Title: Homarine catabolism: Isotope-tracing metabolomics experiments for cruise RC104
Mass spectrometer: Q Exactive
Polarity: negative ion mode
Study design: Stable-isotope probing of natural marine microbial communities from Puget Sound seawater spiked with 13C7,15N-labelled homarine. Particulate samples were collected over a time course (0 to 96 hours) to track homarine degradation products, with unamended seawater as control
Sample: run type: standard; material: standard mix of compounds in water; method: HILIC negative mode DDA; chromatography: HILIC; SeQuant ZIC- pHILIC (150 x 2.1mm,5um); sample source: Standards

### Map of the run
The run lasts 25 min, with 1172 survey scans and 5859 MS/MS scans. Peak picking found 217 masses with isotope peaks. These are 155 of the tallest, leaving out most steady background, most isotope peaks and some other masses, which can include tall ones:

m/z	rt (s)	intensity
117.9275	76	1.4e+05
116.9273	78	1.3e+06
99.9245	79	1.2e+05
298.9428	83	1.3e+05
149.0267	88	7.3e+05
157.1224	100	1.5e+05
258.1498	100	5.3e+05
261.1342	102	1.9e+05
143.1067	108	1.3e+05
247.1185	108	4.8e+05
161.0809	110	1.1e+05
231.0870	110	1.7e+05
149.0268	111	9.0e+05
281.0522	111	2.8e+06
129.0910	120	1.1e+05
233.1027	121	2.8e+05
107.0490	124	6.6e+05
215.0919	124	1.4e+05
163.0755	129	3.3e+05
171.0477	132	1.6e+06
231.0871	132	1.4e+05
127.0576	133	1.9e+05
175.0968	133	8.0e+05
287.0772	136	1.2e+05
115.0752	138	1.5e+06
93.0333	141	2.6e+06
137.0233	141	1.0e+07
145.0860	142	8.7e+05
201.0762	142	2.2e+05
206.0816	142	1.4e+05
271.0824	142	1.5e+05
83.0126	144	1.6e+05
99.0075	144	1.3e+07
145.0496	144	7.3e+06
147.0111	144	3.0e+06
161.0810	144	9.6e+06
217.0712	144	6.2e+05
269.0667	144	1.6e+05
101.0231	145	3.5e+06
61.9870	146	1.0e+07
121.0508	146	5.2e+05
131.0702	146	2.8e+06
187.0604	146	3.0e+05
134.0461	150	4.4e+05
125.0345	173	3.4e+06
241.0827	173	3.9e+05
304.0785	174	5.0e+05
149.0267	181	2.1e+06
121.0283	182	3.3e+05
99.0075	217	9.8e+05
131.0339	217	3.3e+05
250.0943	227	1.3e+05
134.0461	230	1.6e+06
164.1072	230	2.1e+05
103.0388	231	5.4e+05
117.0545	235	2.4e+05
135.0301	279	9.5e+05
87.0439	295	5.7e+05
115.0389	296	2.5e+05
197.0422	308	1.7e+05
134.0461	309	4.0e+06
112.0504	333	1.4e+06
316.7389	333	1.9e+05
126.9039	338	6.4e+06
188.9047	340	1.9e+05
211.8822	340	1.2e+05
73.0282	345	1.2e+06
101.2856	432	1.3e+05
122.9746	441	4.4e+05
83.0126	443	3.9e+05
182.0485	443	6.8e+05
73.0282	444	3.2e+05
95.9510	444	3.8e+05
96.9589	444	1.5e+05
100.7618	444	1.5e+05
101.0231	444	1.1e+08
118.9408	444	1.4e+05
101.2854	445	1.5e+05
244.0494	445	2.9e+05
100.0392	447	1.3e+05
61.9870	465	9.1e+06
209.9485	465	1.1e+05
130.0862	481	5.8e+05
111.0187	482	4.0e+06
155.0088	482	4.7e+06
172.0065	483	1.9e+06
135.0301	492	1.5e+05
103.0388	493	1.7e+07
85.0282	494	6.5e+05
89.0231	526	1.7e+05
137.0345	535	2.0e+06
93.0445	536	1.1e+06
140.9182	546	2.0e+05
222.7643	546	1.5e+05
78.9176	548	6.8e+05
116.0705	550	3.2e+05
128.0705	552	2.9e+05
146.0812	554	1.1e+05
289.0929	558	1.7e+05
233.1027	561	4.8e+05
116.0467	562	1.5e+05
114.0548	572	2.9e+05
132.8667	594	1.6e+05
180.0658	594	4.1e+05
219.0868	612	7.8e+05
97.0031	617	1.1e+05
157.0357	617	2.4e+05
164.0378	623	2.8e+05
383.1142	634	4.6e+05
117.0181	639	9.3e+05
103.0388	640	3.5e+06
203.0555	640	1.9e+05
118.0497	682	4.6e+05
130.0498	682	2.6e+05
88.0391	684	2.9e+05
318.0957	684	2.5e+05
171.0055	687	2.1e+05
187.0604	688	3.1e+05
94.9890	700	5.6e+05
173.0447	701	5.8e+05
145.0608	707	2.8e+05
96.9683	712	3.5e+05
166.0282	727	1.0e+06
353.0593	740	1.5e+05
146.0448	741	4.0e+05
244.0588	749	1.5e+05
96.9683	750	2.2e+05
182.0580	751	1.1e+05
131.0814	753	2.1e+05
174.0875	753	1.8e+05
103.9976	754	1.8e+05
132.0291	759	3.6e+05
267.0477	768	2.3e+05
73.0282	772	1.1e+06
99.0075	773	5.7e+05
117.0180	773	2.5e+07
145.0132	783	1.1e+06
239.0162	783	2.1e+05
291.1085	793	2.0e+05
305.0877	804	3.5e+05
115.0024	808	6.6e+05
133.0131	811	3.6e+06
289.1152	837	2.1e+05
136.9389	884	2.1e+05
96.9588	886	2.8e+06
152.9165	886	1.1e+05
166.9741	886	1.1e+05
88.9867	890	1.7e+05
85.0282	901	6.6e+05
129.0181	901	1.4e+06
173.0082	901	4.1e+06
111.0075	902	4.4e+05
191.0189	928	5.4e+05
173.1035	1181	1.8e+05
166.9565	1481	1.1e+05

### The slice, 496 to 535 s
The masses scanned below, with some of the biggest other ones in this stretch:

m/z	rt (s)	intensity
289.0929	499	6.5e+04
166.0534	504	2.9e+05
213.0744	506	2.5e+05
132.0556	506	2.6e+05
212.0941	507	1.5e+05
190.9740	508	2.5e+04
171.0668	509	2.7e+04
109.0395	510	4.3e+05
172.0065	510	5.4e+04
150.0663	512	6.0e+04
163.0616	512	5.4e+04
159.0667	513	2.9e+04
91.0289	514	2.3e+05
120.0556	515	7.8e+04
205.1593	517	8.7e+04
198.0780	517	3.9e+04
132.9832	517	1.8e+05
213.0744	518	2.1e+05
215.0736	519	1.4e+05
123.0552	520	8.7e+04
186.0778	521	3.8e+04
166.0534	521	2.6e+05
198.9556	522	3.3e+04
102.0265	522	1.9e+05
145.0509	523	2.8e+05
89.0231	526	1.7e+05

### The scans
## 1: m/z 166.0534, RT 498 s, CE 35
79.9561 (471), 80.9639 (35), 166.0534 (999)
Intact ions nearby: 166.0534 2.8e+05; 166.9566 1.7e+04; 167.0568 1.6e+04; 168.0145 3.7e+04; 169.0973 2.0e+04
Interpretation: Likely inorganic or metal-containing ion. A better scan would help confirm this.

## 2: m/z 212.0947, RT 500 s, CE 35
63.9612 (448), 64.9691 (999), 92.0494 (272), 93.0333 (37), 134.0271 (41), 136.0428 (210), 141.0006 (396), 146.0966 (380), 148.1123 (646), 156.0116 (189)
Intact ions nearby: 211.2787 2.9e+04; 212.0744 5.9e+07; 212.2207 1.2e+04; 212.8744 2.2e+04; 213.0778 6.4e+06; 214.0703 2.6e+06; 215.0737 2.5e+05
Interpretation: Fragments with one fitting formula: 148.1123 C10H14N-, 146.0966 C10H12N-, 92.0494 C6H6N-. The spectrum may be mixed.

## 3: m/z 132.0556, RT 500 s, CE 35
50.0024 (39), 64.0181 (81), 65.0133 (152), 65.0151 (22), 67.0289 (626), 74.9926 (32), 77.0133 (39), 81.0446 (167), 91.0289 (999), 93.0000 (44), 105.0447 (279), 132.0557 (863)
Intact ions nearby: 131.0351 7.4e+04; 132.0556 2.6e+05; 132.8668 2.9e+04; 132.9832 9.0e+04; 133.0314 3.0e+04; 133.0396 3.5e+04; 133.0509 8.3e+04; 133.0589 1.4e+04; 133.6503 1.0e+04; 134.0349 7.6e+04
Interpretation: Ion formula probably C7H6N3-. The call may need more than this one scan.
Peak assignments:
132.0557 C7H6N3- (precursor)
105.0447 C6H5N2- loss of HCN
91.0289 C5H3N2- loss of C2H3N
67.0289 C3H3N2- loss of C4H3N
65.0133 C3HN2- loss of C4H5N
64.0181 C4H2N- loss of C3H4N2

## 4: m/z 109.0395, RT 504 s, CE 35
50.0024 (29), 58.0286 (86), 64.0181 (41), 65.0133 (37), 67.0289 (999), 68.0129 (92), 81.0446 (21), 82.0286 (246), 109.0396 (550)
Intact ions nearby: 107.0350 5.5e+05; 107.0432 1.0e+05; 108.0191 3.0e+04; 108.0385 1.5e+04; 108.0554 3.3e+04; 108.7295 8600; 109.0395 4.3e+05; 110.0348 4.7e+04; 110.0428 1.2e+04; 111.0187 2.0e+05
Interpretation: Mass differences fit HCN to 82.0286, C2H2O to 67.0289. Fragments with one fitting formula: 82.0286 C4H4NO-, 68.0129 C3H2NO-, 67.0289 C3H3N2-.

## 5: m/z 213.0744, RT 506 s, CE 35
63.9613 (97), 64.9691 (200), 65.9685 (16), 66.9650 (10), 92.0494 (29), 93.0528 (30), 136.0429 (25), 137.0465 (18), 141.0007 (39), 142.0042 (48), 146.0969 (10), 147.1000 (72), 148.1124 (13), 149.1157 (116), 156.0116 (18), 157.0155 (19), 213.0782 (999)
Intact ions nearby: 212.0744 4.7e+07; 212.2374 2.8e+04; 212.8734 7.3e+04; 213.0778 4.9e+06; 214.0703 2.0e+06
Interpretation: Fragments with one fitting formula: 92.0494 C6H6N-. The spectrum may be mixed.

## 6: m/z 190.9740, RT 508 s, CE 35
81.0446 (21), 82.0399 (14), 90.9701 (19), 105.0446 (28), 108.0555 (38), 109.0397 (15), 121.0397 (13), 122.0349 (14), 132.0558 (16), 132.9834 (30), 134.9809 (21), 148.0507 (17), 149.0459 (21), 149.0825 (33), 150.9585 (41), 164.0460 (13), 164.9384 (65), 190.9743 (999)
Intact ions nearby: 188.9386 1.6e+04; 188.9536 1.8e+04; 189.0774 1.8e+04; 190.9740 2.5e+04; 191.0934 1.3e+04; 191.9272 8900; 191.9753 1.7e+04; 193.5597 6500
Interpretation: Likely inorganic or metal-containing ion. A better scan would help confirm this.

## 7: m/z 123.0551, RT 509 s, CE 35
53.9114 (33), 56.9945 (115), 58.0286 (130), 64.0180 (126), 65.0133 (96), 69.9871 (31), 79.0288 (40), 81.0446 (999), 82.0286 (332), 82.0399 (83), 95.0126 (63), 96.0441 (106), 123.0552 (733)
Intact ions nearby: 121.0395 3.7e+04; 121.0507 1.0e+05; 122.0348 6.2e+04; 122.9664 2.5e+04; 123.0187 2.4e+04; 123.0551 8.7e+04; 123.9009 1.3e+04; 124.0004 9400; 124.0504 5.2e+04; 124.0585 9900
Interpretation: Mass differences fit HCN to 96.0441, C2H2O to 81.0446. Fragments with one fitting formula: 82.0286 C4H4NO-, 81.0446 C4H5N2-.

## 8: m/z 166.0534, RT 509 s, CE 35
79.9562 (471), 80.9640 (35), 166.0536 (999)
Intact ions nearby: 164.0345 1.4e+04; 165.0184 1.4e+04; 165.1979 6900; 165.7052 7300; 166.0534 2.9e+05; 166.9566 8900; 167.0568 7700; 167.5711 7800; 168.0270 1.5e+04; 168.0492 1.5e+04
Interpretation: Likely inorganic or metal-containing ion. A better scan would help confirm this.

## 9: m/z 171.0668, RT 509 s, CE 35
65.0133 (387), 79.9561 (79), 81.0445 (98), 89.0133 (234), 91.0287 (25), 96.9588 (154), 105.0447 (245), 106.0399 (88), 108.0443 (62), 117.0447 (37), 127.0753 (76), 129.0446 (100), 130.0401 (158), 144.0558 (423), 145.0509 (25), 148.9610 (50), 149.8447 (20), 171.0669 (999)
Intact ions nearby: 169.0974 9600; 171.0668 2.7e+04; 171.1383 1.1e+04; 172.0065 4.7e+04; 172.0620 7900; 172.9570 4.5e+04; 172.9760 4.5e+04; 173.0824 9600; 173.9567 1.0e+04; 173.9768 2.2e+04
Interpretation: Ion formula probably C9H7N4-. May be an in-source fragment.
Peak assignments:
171.0669 C9H7N4- (precursor)
145.0509 C7H5N4- loss of C2H2
144.0558 C8H6N3- loss of HCN
130.0401 C7H4N3- loss of C2H3N
129.0446 C8H5N2- loss of CH2N2
117.0447 C7H5N2- loss of C2H2N2
108.0443 C4H4N4-•
106.0399 C5H4N3- loss of C4H3N
105.0447 C6H5N2- loss of C3H2N2
91.0287 C5H3N2- loss of C4H4N2
65.0133 C3HN2- loss of C6H6N2

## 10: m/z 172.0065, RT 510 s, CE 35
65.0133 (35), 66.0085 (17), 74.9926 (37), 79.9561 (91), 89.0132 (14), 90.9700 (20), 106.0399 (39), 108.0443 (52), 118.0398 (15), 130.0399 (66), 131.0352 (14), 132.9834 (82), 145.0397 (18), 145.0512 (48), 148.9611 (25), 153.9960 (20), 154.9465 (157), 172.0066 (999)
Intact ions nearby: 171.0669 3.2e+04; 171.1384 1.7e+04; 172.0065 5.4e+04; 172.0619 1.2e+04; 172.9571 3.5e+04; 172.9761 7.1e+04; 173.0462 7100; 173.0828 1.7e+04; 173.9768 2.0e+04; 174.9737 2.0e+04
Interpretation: Likely inorganic or metal-containing ion. A better scan would help confirm this.

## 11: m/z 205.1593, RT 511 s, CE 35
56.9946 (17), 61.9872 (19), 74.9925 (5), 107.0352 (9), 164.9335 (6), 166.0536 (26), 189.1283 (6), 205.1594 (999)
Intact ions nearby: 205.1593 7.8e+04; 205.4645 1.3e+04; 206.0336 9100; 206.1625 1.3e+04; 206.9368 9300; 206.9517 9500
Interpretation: Ion formula probably C14H21O-.

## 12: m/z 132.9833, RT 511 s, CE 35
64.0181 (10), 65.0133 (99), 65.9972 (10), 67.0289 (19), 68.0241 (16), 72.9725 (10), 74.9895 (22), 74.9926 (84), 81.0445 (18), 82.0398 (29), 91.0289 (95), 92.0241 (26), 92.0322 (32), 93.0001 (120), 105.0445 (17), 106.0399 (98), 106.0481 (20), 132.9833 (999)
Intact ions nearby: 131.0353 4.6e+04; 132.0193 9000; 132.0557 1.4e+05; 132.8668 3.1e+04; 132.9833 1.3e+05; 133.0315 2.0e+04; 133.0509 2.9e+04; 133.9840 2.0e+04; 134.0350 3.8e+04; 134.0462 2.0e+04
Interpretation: Not annotated.

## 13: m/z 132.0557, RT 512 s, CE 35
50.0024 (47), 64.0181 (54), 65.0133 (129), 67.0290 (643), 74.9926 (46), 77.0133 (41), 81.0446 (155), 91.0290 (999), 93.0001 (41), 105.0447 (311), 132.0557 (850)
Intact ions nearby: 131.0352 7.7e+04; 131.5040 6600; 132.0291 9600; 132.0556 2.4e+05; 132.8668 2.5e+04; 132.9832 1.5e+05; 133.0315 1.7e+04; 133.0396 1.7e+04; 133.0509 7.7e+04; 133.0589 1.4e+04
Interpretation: Ion formula probably C7H6N3-. The call may need more than this one scan.
Peak assignments:
132.0557 C7H6N3- (precursor)
105.0447 C6H5N2- loss of HCN
91.0290 C5H3N2- loss of C2H3N
77.0133 C4HN2- loss of C3H5N
67.0290 C3H3N2- loss of C4H3N
65.0133 C3HN2- loss of C4H5N
64.0181 C4H2N- loss of C3H4N2
50.0024 C3N- loss of C4H6N2

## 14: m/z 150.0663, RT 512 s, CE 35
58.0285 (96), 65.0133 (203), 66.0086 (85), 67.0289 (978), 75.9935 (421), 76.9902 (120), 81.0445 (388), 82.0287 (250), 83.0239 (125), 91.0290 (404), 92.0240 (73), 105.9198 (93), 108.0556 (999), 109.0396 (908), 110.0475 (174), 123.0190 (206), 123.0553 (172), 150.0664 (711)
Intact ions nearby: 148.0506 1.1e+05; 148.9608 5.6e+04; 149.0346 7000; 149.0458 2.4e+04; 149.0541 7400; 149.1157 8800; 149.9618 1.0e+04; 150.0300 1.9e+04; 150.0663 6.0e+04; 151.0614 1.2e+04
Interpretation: Ion formula probably C7H8N3O-. A better scan would help confirm this.
Peak assignments:
150.0664 C7H8N3O- (precursor)
123.0553 C6H7N2O- loss of HCN
110.0475 C5H6N2O-•
109.0396 C5H5N2O- loss of C2H3N
108.0556 C5H6N3- loss of C2H2O
92.0240 C4H2N3- loss of C3H6O
91.0290 C5H3N2- loss of C2H5NO
83.0239 C3H3N2O- loss of C4H5N
82.0287 C4H4NO- loss of C3H4N2
81.0445 C4H5N2- loss of C3H3NO
67.0289 C3H3N2- loss of C4H5NO
65.0133 C3HN2- loss of C4H7NO
58.0285 C2H4NO- loss of C5H4N2

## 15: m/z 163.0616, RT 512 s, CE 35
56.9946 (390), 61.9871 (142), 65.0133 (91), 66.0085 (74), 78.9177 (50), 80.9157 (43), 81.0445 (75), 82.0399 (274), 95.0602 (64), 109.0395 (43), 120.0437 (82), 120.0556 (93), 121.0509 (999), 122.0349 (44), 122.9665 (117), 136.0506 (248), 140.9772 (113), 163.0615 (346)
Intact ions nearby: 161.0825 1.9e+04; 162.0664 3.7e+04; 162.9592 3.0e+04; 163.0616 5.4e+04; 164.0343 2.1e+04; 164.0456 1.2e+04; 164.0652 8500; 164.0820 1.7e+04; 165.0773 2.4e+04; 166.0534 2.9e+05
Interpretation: Ion formula probably C7H7N4O-. Another ion of the same compound would help confirm this.
Peak assignments:
163.0615 C7H7N4O- (precursor)
136.0506 C6H6N3O- loss of HCN
122.0349 C5H4N3O- loss of C2H3N
121.0509 C5H5N4- loss of C2H2O
120.0556 C6H6N3- loss of HNCO
109.0395 C5H5N2O- loss of C2H2N2
95.0602 C5H7N2- loss of C2N2O
82.0399 C3H4N3- loss of C4H3NO
81.0445 C4H5N2- loss of C3H2N2O
65.0133 C3HN2- loss of C4H6N2O

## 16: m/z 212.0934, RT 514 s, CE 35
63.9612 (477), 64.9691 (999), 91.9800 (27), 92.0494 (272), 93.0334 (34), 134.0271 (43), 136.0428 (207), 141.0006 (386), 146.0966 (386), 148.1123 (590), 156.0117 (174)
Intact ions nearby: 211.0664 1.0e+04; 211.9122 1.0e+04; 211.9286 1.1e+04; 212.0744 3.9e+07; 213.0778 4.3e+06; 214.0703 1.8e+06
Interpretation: Fragments with one fitting formula: 148.1123 C10H14N-, 146.0966 C10H12N-, 92.0494 C6H6N-. The spectrum may be mixed.

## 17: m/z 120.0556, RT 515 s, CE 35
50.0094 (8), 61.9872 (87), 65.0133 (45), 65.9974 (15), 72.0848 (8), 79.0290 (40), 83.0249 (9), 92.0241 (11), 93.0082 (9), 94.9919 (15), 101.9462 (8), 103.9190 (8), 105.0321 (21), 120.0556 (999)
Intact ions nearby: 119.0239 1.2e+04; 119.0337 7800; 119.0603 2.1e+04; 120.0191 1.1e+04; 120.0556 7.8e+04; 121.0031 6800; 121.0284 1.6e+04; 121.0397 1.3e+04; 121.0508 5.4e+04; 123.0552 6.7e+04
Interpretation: Mass differences fit C2H4 to 92.0241. Fragments with one fitting formula: 79.0290 C4H3N2-.

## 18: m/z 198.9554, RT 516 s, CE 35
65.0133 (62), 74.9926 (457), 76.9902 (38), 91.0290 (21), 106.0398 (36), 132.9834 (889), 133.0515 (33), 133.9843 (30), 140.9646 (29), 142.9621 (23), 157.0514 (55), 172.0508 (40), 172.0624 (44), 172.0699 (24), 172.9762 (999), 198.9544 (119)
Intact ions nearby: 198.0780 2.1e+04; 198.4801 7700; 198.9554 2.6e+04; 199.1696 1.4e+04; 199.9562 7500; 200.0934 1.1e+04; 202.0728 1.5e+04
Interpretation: Likely inorganic or metal-containing ion.

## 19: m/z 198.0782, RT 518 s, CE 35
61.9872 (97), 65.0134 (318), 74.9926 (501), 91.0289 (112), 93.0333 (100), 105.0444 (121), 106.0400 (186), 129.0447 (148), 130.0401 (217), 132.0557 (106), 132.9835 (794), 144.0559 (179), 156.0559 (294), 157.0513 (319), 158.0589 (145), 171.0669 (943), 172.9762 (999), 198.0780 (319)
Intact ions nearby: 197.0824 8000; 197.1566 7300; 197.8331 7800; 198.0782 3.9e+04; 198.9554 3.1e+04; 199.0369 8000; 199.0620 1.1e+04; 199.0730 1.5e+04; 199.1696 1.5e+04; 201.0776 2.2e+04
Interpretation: Likely formula C10H9N5 ([M-H]-, ion C10H8N5-). A better scan would help confirm this.
Peak assignments:
198.0780 C10H8N5- (precursor)
171.0669 C9H7N4- loss of HCN
158.0589 C8H6N4-•
157.0513 C8H5N4- loss of C2H3N
156.0559 C9H6N3- loss of CH2N2
144.0559 C8H6N3- loss of C2H2N2
132.0557 C7H6N3- loss of C3H2N2
130.0401 C7H4N3- loss of C3H4N2
129.0447 C8H5N2- loss of C2H3N3
106.0400 C5H4N3- loss of C5H4N2
105.0444 C6H5N2- loss of C4H3N3
91.0289 C5H3N2- loss of C5H5N3
65.0134 C3HN2- loss of C7H7N3

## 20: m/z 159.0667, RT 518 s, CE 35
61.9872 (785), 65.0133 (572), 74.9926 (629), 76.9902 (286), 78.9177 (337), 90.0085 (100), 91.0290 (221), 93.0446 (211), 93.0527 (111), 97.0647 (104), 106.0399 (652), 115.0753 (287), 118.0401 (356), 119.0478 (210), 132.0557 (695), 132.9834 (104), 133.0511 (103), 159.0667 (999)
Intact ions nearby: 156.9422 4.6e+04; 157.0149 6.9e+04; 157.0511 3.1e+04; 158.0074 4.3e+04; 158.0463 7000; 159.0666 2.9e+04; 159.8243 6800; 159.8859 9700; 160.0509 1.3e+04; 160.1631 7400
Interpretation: The ion is C8H7N4-.
Peak assignments:
159.0667 C8H7N4- (precursor)
133.0511 C6H5N4- loss of C2H2
132.0557 C7H6N3- loss of HCN
119.0478 C6H5N3-•
118.0401 C6H4N3- loss of C2H3N
106.0399 C5H4N3- loss of C3H3N
93.0446 C5H5N2- loss of C3H2N2
91.0290 C5H3N2- loss of C3H4N2
90.0085 C4N3- loss of C4H7N
65.0133 C3HN2- loss of C5H6N2

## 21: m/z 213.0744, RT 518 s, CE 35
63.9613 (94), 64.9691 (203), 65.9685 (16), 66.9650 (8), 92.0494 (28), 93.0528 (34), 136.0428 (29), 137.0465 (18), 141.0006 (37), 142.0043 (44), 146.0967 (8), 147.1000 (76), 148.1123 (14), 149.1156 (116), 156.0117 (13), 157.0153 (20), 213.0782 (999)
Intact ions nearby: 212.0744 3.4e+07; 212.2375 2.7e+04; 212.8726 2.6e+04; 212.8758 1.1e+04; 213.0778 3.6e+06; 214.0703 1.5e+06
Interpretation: Fragments with one fitting formula: 92.0494 C6H6N-. The spectrum may be mixed.

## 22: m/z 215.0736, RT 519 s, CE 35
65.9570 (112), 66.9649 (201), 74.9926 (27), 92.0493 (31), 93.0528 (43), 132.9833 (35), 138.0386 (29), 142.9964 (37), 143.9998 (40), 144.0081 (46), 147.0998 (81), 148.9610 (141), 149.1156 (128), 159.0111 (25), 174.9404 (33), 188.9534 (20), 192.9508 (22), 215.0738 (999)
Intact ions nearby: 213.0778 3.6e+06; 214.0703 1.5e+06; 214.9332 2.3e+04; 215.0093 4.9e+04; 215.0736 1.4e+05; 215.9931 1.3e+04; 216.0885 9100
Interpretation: Unassigned.

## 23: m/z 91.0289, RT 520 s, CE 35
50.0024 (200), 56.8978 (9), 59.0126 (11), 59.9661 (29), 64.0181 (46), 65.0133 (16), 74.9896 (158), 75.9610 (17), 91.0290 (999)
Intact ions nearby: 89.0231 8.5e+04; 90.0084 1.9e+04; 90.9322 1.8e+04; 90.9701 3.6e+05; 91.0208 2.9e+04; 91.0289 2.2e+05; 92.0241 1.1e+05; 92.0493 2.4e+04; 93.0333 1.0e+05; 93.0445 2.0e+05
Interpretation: Unassigned. The spectrum may be mixed.

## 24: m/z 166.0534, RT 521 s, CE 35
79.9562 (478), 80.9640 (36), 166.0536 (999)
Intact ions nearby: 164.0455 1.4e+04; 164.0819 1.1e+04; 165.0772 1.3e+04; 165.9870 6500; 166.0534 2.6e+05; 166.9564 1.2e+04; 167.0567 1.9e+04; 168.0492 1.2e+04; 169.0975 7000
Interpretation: Likely inorganic or metal-containing ion. A better scan would help confirm this.

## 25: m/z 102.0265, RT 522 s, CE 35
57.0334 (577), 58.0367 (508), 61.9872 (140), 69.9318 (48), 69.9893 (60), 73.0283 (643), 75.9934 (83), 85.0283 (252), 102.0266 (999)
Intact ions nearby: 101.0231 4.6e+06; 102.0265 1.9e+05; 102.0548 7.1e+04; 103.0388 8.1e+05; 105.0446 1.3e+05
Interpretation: Mass differences fit CO2 to 58.0367.

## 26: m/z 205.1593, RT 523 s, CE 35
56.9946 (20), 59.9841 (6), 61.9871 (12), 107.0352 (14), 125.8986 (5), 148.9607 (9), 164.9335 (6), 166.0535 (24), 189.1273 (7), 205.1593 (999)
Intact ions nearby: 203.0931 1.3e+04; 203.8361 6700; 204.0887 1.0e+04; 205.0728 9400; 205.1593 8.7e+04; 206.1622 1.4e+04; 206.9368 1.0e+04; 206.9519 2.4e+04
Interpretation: Ion formula probably C14H21O-. A better scan would help confirm this.

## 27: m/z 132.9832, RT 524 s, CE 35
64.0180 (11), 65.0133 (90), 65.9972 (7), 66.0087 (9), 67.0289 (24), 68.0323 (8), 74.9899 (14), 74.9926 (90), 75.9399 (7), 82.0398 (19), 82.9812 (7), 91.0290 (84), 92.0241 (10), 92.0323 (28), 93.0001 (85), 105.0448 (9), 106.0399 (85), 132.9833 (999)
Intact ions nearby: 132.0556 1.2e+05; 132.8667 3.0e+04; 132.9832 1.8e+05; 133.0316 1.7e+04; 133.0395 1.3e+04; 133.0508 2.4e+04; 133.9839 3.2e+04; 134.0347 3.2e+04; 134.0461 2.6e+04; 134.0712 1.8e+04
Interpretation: Unassigned.

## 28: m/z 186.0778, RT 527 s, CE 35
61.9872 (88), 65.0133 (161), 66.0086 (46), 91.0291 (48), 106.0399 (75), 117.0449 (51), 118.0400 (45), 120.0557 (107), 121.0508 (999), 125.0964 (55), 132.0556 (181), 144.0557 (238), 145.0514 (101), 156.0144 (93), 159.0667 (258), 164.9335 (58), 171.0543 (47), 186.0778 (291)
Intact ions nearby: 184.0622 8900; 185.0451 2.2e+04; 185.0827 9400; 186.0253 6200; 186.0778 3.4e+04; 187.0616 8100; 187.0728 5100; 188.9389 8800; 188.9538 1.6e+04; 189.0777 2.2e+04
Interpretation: Ion formula probably C9H8N5-. A better scan would help confirm this.
Peak assignments:
186.0778 C9H8N5- (precursor)
159.0667 C8H7N4- loss of HCN
145.0514 C7H5N4- loss of C2H3N
144.0557 C8H6N3- loss of CH2N2
132.0556 C7H6N3- loss of C2H2N2
121.0508 C5H5N4- loss of C4H3N
120.0557 C6H6N3- loss of C3H2N2
118.0400 C6H4N3- loss of C3H4N2
117.0449 C7H5N2- loss of C2H3N3
106.0399 C5H4N3- loss of C4H4N2
91.0291 C5H3N2- loss of C4H5N3
65.0133 C3HN2- loss of C6H7N3

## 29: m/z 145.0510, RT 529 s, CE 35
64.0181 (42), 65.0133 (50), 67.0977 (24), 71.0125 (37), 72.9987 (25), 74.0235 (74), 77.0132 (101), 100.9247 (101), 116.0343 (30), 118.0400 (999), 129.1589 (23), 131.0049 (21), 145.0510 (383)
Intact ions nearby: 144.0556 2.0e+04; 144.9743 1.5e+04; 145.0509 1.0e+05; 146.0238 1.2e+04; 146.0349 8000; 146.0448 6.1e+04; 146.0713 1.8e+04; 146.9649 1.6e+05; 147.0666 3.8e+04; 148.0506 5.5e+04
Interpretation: Likely formula C7H6N4 ([M-H]-, ion C7H5N4-).
Peak assignments:
145.0510 C7H5N4- (precursor)
118.0400 C6H4N3- loss of HCN
77.0132 C4HN2- loss of C3H4N2
65.0133 C3HN2- loss of C4H4N2
64.0181 C4H2N- loss of C3H3N3

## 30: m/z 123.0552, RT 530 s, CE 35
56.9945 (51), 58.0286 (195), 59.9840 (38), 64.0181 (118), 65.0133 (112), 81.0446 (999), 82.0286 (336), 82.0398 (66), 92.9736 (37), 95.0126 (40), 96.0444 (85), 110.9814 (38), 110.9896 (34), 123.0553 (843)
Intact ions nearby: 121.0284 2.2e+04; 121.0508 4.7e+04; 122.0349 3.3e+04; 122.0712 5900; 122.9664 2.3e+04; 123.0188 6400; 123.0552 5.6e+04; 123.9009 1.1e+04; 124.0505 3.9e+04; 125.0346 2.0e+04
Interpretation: Likely formula C6H8N2O ([M-H]-, ion C6H7N2O-). A better scan would help confirm this.
Peak assignments:
123.0553 C6H7N2O- (precursor)
96.0444 C5H6NO- loss of HCN
82.0286 C4H4NO- loss of C2H3N
81.0446 C4H5N2- loss of C2H2O
65.0133 C3HN2- loss of C3H6O
64.0181 C4H2N- loss of C2H5NO
58.0286 C2H4NO- loss of C4H3N

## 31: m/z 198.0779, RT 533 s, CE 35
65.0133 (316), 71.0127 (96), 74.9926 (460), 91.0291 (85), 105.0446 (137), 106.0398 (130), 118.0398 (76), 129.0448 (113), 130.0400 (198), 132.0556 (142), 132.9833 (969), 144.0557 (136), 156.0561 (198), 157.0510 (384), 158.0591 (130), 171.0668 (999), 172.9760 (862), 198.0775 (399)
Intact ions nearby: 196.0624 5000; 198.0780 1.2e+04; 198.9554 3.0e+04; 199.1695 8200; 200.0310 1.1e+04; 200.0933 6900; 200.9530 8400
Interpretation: Fragments with one fitting formula: 105.0446 C6H5N2-, 91.0291 C5H3N2-, 71.0127 C3H3O2-.

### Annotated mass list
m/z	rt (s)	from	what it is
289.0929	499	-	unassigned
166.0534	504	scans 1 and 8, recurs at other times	probably an inorganic or metal-containing ion (perhaps background, or a peak's tail)
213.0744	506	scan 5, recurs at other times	unassigned (perhaps background, or a peak's tail)
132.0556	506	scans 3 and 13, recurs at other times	tentatively C7H6N3- (perhaps background, or a peak's tail)
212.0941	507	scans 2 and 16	unassigned
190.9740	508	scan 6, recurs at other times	probably an inorganic or metal-containing ion (perhaps background, or a peak's tail)
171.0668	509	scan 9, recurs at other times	tentatively C9H7N4- (perhaps background, or a peak's tail)
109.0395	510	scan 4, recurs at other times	unassigned (perhaps background, or a peak's tail)
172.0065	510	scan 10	probably an inorganic or metal-containing ion
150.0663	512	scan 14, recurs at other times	tentatively C7H8N3O- (perhaps background, or a peak's tail)
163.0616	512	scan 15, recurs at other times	tentatively C7H7N4O- (perhaps background, or a peak's tail)
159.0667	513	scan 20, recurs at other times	C8H7N4- (perhaps background, or a peak's tail)
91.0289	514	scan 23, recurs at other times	unassigned (perhaps background, or a peak's tail)
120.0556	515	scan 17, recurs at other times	unassigned (perhaps background, or a peak's tail)
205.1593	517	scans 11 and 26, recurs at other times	tentatively C14H21O- (perhaps background, or a peak's tail)
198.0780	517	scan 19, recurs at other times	probably C10H9N5 [M-H]- (perhaps background, or a peak's tail)
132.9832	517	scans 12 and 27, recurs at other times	unassigned (perhaps background, or a peak's tail)
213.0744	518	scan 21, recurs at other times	unassigned (perhaps background, or a peak's tail)
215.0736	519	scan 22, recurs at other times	unassigned (perhaps background, or a peak's tail)
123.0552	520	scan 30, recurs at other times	probably C6H8N2O [M-H]- (perhaps background, or a peak's tail)
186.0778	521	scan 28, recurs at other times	tentatively C9H8N5- (perhaps background, or a peak's tail)
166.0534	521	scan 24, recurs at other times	probably an inorganic or metal-containing ion (perhaps background, or a peak's tail)
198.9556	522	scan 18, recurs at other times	probably an inorganic or metal-containing ion (perhaps background, or a peak's tail)
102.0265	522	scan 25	unassigned
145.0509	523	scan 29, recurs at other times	probably C7H6N4 [M-H]- (perhaps background, or a peak's tail)
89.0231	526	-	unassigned